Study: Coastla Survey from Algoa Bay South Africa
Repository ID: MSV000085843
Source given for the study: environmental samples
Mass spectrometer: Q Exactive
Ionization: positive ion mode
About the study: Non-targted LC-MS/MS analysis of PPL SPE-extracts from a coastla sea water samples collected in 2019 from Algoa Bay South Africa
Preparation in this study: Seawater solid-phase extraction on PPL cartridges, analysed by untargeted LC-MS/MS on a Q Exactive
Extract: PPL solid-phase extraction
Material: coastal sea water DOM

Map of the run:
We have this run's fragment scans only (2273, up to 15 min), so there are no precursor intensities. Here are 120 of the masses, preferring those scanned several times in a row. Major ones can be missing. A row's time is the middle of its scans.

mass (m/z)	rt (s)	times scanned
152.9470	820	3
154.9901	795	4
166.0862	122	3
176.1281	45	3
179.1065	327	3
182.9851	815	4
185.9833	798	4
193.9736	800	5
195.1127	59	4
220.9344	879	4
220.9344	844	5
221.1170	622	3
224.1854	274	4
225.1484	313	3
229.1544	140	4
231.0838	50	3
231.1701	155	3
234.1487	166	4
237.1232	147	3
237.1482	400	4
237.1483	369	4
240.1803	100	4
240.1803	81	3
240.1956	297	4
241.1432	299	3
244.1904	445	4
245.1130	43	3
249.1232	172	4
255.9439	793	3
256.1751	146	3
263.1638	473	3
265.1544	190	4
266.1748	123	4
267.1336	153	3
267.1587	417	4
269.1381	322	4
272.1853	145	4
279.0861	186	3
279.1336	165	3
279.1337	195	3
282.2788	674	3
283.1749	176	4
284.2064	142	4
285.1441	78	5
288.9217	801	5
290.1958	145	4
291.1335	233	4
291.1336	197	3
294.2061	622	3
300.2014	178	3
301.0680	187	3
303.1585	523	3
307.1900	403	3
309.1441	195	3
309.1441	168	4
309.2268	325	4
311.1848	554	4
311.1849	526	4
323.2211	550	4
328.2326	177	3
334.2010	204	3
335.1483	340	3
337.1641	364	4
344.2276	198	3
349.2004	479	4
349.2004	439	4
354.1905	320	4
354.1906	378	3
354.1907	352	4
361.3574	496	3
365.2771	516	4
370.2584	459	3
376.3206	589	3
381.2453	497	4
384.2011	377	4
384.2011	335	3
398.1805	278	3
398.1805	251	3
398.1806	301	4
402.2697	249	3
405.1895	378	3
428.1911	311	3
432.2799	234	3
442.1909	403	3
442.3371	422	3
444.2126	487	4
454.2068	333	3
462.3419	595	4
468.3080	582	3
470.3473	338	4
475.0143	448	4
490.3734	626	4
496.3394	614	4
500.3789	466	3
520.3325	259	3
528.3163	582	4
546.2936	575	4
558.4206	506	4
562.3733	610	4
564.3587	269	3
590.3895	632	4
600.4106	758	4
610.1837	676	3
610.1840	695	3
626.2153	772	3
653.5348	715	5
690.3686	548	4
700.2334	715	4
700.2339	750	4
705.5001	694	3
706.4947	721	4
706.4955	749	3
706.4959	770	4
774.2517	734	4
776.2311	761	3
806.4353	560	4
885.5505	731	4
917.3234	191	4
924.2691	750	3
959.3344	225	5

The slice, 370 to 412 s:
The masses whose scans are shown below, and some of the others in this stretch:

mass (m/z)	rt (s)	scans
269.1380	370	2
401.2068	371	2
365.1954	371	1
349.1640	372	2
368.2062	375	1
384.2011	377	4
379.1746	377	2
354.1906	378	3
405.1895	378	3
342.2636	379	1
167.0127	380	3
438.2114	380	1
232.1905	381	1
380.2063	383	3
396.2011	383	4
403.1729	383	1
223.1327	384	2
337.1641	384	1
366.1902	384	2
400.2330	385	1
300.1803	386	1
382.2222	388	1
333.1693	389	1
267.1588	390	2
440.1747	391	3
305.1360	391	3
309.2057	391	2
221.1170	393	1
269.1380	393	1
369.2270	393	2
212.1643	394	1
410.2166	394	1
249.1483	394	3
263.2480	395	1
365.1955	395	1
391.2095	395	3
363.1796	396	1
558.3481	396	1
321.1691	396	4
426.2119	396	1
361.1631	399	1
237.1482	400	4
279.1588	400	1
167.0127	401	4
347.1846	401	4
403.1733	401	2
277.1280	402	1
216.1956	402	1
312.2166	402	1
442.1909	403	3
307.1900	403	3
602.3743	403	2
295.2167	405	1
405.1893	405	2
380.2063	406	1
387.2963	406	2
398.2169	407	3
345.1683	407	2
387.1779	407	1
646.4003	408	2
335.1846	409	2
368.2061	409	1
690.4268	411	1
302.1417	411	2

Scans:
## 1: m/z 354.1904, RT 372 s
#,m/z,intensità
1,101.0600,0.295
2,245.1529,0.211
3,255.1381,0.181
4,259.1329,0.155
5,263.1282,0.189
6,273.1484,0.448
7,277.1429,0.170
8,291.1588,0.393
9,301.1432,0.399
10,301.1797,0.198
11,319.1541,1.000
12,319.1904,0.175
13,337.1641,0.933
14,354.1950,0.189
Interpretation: Ion C18H28NO6+, likely [M+NH4]+ of C18H24O6; structure open. Estimated probability 0.98.

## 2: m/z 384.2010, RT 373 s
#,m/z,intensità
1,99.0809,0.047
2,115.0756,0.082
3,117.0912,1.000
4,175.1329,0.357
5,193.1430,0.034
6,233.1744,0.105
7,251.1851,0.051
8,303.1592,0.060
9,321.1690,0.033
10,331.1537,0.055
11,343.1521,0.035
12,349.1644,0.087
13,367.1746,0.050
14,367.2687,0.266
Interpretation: Ion C19H30NO7+, likely [M+NH4]+ of C19H26O7; structure open. Estimated probability 0.90.

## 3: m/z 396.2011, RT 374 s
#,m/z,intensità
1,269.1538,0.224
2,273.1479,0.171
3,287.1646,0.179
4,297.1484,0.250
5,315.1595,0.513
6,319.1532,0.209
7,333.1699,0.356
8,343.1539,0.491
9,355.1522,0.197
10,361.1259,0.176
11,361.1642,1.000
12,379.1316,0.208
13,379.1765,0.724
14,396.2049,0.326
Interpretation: Ion C20H30NO7+, likely [M+NH4]+ of C20H26O7; structure open. Estimated probability 0.96.

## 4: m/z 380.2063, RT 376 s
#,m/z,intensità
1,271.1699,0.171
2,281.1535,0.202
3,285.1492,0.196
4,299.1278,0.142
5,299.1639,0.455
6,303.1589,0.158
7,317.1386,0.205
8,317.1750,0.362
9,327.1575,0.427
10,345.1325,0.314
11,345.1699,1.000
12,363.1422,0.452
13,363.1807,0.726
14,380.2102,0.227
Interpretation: Ion C20H30NO6+, likely [M+NH4]+ of C20H26O6; structure open. Estimated probability 0.95.

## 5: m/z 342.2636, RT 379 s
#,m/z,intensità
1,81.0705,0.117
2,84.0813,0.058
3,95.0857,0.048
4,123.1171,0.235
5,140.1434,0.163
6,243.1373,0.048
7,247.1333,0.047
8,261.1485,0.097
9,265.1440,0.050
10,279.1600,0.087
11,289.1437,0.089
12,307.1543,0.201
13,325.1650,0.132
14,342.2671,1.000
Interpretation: Small ions: 140.1434 C9H18N+, 123.1171 C9H15+, 95.0857 C7H11+, 84.0813 C5H10N+, 81.0705 C6H9+. No confident formula. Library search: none.

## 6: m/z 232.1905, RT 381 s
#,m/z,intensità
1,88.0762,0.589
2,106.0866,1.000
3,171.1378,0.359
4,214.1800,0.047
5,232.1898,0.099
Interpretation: Likely N,N-bis(2-hydroxyethyl)octanamide, CCCCCCCC(=O)N(CCO)CCO (C12H25NO3, [M+H]+). Estimated probability 0.78. Class: Fatty Acyls.
Chance of each structure for C12H25NO3 [M+H]+:
N,N-bis(2-hydroxyethyl)octanamide, CCCCCCCC(=O)N(CCO)CCO, p=0.78
none of these, p=0.22

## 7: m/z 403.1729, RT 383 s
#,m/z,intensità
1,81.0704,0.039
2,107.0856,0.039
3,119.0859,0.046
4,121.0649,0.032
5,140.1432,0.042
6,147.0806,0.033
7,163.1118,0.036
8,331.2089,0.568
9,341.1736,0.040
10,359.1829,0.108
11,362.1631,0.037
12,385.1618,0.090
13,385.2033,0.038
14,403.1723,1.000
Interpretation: Tentative composition C20H28NaO7+.

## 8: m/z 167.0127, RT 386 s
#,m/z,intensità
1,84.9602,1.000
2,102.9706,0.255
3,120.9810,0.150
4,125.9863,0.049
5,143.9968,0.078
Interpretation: Reads as inorganic or metal-containing ion. Estimated probability 0.80.

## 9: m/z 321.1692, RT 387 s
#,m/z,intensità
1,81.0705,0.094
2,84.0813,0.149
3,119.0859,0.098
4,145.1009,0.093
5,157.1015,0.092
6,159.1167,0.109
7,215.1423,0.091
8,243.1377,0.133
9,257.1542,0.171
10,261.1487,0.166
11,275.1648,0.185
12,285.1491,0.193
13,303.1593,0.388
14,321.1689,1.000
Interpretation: Neutral losses: H2O to 303.1593, 2 H2O to 285.1491, CH2O2 to 275.1648, CH2O2 + H2O to 257.1542. Small ions: 159.1167 C12H15+, 157.1015 C12H13+, 119.0859 C9H11+, 84.0813 C5H10N+, 81.0705 C6H9+. No confident formula. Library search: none.

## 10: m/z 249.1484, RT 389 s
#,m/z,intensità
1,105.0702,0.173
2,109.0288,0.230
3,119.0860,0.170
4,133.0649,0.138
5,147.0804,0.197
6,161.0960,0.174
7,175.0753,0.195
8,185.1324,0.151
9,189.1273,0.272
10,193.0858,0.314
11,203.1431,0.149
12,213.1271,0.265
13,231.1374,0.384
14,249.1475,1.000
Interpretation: Neutral losses: H2O to 231.1374, 2 H2O to 213.1271, C4H8 to 193.0858, C2H4O2 to 189.1273. Small ions: 161.0960 C11H13O+, 147.0804 C10H11O+, 119.0860 C9H11+, 109.0288 C6H5O2+, 105.0702 C8H9+. No confident formula. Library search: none.

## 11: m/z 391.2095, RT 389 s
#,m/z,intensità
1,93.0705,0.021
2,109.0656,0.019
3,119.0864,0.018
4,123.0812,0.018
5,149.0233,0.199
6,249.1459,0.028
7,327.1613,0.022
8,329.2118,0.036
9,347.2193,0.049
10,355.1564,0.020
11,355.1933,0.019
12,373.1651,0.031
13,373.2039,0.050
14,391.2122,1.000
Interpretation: Ion C20H32NaO6+, likely [M+Na]+ of C20H32O6; structure open. This ion alone may not settle the call. Estimated probability 0.84.

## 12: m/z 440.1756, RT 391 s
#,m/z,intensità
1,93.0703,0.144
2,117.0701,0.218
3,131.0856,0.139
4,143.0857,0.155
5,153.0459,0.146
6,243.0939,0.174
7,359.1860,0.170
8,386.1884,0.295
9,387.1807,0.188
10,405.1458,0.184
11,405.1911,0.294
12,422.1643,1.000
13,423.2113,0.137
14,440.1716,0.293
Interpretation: Small ions: 143.0857 C11H11+, 131.0856 C10H11+, 117.0701 C9H9+, 93.0703 C7H9+. No confident formula. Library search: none.

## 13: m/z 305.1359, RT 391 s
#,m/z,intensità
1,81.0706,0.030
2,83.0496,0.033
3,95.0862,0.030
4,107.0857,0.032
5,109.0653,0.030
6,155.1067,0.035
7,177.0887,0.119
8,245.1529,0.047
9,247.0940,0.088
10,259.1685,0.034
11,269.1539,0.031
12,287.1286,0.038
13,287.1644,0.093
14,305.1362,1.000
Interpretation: Ion C15H22NaO5+, likely [M+Na]+ of C15H22O5; structure open. Estimated probability 0.88.

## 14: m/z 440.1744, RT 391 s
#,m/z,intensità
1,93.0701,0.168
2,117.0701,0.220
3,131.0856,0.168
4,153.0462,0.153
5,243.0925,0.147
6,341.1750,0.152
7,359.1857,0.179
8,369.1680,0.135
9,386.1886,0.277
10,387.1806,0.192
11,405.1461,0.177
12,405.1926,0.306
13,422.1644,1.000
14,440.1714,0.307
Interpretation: Neutral losses: H2O to 422.1644. Small ions: 131.0856 C10H11+, 117.0701 C9H9+, 93.0701 C7H9+. No confident formula. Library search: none.

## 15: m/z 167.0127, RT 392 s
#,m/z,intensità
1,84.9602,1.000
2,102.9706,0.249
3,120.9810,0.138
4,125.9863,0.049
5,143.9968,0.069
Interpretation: Reads as inorganic or metal-containing ion. Estimated probability 0.80.

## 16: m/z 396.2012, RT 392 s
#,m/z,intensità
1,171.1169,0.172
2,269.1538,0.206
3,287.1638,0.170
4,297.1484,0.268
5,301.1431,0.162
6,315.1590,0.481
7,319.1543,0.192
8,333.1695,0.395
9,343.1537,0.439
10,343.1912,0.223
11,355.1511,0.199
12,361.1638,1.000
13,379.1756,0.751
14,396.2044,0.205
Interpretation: Neutral losses: NH3 to 379.1756. Ion C20H30NO7+, likely [M+NH4]+ of C20H26O7; structure open. Estimated probability 0.94.

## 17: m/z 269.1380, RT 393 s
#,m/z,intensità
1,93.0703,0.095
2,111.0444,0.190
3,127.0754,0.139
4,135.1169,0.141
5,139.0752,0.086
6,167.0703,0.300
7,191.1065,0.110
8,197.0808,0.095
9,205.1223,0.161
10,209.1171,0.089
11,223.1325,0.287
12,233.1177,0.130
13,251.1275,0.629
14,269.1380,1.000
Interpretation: Neutral losses: H2O to 251.1275, 2 H2O to 233.1177, CH2O2 to 223.1325, CH2O2 + H2O to 205.1223. Ion C14H21O5+, likely [M+H]+ of C14H20O5; structure open. Estimated probability 0.85.

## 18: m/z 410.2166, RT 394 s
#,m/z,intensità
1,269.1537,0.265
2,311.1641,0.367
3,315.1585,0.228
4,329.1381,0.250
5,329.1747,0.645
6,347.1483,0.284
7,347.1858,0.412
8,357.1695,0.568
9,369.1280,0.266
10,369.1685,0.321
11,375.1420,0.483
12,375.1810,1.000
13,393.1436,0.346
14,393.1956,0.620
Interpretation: Neutral losses: H2O + NH3 to 375.1810. No confident formula. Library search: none.

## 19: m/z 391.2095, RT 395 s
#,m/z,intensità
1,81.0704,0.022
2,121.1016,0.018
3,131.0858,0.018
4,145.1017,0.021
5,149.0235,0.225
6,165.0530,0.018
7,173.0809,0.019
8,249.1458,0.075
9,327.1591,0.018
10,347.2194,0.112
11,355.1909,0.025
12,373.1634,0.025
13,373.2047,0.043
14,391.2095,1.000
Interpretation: Tentative composition C20H32NaO6+. Estimated probability 0.59.

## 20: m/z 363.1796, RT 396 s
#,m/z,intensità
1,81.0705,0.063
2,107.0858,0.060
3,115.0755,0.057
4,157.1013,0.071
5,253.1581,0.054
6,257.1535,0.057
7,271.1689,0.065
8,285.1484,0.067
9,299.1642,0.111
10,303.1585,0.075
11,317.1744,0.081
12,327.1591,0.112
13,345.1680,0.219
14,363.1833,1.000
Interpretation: Neutral losses: 2 H2O to 327.1591, CH2O2 to 317.1744, C2H4O2 to 303.1585, CH2O2 + H2O to 299.1642. Small ions: 157.1013 C12H13+, 115.0755 C6H11O2+, 107.0858 C8H11+, 81.0705 C6H9+. No confident formula. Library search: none.

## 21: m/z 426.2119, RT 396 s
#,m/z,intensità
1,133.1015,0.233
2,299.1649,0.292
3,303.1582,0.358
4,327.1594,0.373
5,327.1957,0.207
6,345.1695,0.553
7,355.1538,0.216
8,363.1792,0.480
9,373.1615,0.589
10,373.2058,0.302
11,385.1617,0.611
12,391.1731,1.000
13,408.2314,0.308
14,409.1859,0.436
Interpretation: Neutral losses: NH3 to 409.1859. Ion C21H32NO8+, likely [M+NH4]+ of C21H28O8; structure open. Estimated probability 0.93.

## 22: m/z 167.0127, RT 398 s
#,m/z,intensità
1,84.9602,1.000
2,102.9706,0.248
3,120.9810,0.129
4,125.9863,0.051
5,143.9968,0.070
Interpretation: Reads as inorganic or metal-containing ion. Estimated probability 0.80.

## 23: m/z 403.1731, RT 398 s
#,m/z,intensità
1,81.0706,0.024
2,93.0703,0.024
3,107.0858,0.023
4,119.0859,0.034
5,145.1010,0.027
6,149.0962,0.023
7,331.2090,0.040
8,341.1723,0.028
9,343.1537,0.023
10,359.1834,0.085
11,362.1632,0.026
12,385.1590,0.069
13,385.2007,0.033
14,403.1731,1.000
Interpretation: Neutral losses: CO2 to 359.1834, C2H4O2 to 343.1537. Ion C20H28NaO7+, likely [M+Na]+ of C20H28O7; structure open. A better scan would help confirm this. Estimated probability 0.86.

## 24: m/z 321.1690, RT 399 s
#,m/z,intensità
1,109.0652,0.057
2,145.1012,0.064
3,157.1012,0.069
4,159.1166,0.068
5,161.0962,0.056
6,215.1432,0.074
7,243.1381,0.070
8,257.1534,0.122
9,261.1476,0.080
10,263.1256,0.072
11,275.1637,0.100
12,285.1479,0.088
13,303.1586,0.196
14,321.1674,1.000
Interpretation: Neutral losses: H2O to 303.1586, 2 H2O to 285.1479, CH2O2 to 275.1637, CH2O2 + H2O to 257.1534. Small ions: 161.0962 C11H13O+, 157.1012 C12H13+, 145.1012 C11H13+, 109.0652 C7H9O+. No confident formula. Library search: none.

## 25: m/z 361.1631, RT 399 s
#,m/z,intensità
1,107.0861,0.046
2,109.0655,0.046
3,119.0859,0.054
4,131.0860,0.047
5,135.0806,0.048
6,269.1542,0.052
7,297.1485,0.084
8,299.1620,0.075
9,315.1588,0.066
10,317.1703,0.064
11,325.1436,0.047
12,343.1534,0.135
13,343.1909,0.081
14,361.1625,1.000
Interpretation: Neutral losses: H2O to 343.1534, 2 H2O to 325.1436, CH2O2 to 315.1588, CH2O2 + H2O to 297.1485. Small ions: 135.0806 C9H11O+, 131.0860 C10H11+, 119.0859 C9H11+, 109.0655 C7H9O+, 107.0861 C8H11+. No confident formula. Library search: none.

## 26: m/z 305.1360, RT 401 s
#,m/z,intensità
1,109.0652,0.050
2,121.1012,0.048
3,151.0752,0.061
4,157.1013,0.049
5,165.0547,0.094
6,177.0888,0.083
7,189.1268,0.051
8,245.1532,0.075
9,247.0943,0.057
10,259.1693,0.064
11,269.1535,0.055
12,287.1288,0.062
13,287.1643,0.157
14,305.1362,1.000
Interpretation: Ion C15H22NaO5+, likely [M+Na]+ of C15H22O5; structure open. A better scan would help confirm this. Estimated probability 0.85.

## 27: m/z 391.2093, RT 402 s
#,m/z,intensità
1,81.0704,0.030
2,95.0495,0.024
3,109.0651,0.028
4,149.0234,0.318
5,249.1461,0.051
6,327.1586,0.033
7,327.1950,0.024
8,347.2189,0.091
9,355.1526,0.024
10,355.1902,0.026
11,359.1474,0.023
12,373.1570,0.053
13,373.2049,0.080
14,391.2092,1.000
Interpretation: Tentative composition C20H32NaO6+. Estimated probability 0.59.

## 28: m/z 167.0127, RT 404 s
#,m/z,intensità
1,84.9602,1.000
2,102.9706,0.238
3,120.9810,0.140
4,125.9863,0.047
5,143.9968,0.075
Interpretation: Reads as inorganic or metal-containing ion. Estimated probability 0.80.

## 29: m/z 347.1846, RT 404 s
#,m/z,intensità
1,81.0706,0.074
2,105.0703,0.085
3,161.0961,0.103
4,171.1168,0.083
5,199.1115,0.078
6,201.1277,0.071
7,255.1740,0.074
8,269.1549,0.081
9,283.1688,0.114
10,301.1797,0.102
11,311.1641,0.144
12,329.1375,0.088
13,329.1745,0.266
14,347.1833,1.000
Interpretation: Neutral losses: H2O to 329.1745, 2 H2O to 311.1641, CH2O2 to 301.1797, CH2O2 + H2O to 283.1688. Small ions: 171.1168 C13H15+, 161.0961 C11H13O+, 105.0703 C8H9+. No confident formula. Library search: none.

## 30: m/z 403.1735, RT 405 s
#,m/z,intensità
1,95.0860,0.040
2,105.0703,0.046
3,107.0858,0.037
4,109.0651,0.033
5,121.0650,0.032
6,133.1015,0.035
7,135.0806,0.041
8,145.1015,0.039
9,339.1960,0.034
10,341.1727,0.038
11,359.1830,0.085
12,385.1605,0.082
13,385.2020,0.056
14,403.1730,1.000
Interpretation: Ion C20H28NaO7+, likely [M+Na]+ of C20H28O7; structure open. Estimated probability 0.76.

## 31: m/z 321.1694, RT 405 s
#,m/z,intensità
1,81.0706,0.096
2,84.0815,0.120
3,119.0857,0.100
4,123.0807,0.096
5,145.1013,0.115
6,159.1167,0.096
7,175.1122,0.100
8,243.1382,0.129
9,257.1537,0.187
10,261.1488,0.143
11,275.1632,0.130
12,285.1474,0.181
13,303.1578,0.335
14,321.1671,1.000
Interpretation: Neutral losses: C2H4O2 to 261.1488, CH2O2 + H2O to 257.1537, C6H10O4 to 175.1122, C6H10O5 to 159.1167. Small ions: 159.1167 C12H15+, 145.1013 C11H13+, 123.0807 C8H11O+, 119.0857 C9H11+. No confident formula. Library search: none.

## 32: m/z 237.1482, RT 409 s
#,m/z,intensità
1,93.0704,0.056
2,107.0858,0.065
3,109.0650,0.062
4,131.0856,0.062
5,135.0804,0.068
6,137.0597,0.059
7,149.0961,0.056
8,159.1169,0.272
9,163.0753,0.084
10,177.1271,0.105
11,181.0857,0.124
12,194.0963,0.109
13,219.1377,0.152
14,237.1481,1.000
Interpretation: Neutral losses: H2O to 219.1377, C4H8 to 181.0857, C2H4O2 to 177.1271. Ion C14H21O3+, likely [M+H]+ of C14H20O3; structure open. Estimated probability 0.90.

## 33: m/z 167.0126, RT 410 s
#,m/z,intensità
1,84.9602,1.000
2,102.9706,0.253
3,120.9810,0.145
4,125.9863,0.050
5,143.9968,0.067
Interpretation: Reads as inorganic or metal-containing ion. Estimated probability 0.80.

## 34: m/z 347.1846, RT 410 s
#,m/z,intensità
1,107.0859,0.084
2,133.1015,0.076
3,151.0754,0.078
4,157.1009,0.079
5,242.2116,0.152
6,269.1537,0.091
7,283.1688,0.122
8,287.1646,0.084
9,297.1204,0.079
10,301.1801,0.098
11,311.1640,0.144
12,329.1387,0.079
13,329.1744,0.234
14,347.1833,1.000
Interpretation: Neutral losses: H2O to 329.1744, 2 H2O to 311.1640, CH2O2 to 301.1801, CH2O2 + H2O to 283.1688. Small ions: 133.1015 C10H13+, 107.0859 C8H11+. No confident formula. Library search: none.

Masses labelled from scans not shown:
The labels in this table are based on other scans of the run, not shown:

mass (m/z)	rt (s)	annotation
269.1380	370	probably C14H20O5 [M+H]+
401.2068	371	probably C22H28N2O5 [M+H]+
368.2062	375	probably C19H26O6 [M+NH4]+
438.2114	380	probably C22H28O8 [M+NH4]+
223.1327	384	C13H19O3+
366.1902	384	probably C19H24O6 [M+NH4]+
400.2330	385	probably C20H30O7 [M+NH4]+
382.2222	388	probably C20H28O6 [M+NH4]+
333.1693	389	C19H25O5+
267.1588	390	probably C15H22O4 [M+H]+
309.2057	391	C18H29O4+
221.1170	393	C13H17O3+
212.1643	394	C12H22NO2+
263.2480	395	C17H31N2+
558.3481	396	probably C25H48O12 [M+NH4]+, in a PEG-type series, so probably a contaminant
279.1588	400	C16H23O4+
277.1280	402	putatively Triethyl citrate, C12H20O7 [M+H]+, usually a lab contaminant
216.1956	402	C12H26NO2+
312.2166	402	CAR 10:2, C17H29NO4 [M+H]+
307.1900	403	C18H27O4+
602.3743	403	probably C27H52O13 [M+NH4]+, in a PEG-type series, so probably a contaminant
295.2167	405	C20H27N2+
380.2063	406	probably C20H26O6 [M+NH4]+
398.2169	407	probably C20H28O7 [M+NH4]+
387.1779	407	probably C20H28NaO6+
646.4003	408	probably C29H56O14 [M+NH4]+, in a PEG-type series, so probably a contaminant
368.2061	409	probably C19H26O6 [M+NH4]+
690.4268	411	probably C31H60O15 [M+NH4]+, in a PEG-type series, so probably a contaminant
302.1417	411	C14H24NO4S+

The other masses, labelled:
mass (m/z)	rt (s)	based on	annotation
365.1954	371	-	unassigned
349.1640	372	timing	probably [M+H-H2O]+ of the molecule that gives 384.2011 (C19H26O7)
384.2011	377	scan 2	probably C19H26O7 [M+NH4]+
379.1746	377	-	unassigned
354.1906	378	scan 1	probably C18H24O6 [M+NH4]+
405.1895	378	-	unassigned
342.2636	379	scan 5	unassigned
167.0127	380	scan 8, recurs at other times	probably an inorganic or metal-containing ion (perhaps background, or a peak's tail)
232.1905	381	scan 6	likely N,N-bis(2-hydroxyethyl)octanamide, C12H25NO3 [M+H]+, usually a lab contaminant
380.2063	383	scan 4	probably C20H26O6 [M+NH4]+
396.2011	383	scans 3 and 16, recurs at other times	probably C20H26O7 [M+NH4]+ (perhaps background, or a peak's tail)
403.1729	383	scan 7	tentatively C20H28NaO7+
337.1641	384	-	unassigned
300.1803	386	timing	probably [M+NH4]+ of the molecule that gives 305.1360 (C15H22O5)
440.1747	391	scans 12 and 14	unassigned
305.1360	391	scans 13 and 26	probably C15H22O5 [M+Na]+
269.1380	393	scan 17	probably C14H20O5 [M+H]+
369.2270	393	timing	probably [M+H]+ of the molecule that gives 391.2095 (C20H32O6)
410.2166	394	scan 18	unassigned
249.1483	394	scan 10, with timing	probably [M+H-H2O]+ of the molecule that gives 267.1588 (C15H22O4)
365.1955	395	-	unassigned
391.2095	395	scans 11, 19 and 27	probably C20H32O6 [M+Na]+
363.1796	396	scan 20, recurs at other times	unassigned (perhaps background, or a peak's tail)
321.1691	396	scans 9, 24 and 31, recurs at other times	unassigned (perhaps background, or a peak's tail)
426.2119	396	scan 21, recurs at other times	probably C21H28O8 [M+NH4]+ (perhaps background, or a peak's tail)
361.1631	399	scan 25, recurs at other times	unassigned (perhaps background, or a peak's tail)
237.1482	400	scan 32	probably C14H20O3 [M+H]+
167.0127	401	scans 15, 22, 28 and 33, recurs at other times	probably an inorganic or metal-containing ion (perhaps background, or a peak's tail)
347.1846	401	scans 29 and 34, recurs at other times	unassigned (perhaps background, or a peak's tail)
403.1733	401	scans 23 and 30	probably C20H28O7 [M+Na]+
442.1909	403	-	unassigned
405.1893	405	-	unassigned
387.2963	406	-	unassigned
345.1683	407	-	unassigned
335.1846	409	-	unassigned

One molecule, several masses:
- At 377 s, 2 masses probably come from one molecule, C19H26O7: 384.2011 [M+NH4]+ and 349.1640 [M+H-H2O]+.
- At 390 s, 2 masses probably come from one molecule, C15H22O4: 267.1588 [M+H]+ and 249.1483 [M+H-H2O]+.
- At 391 s, 2 masses probably come from one molecule, C15H22O5: 305.1360 [M+Na]+ and 300.1803 [M+NH4]+.
- At 395 s, 2 masses probably come from one molecule, C20H32O6: 391.2095 [M+Na]+ and 369.2270 [M+H]+.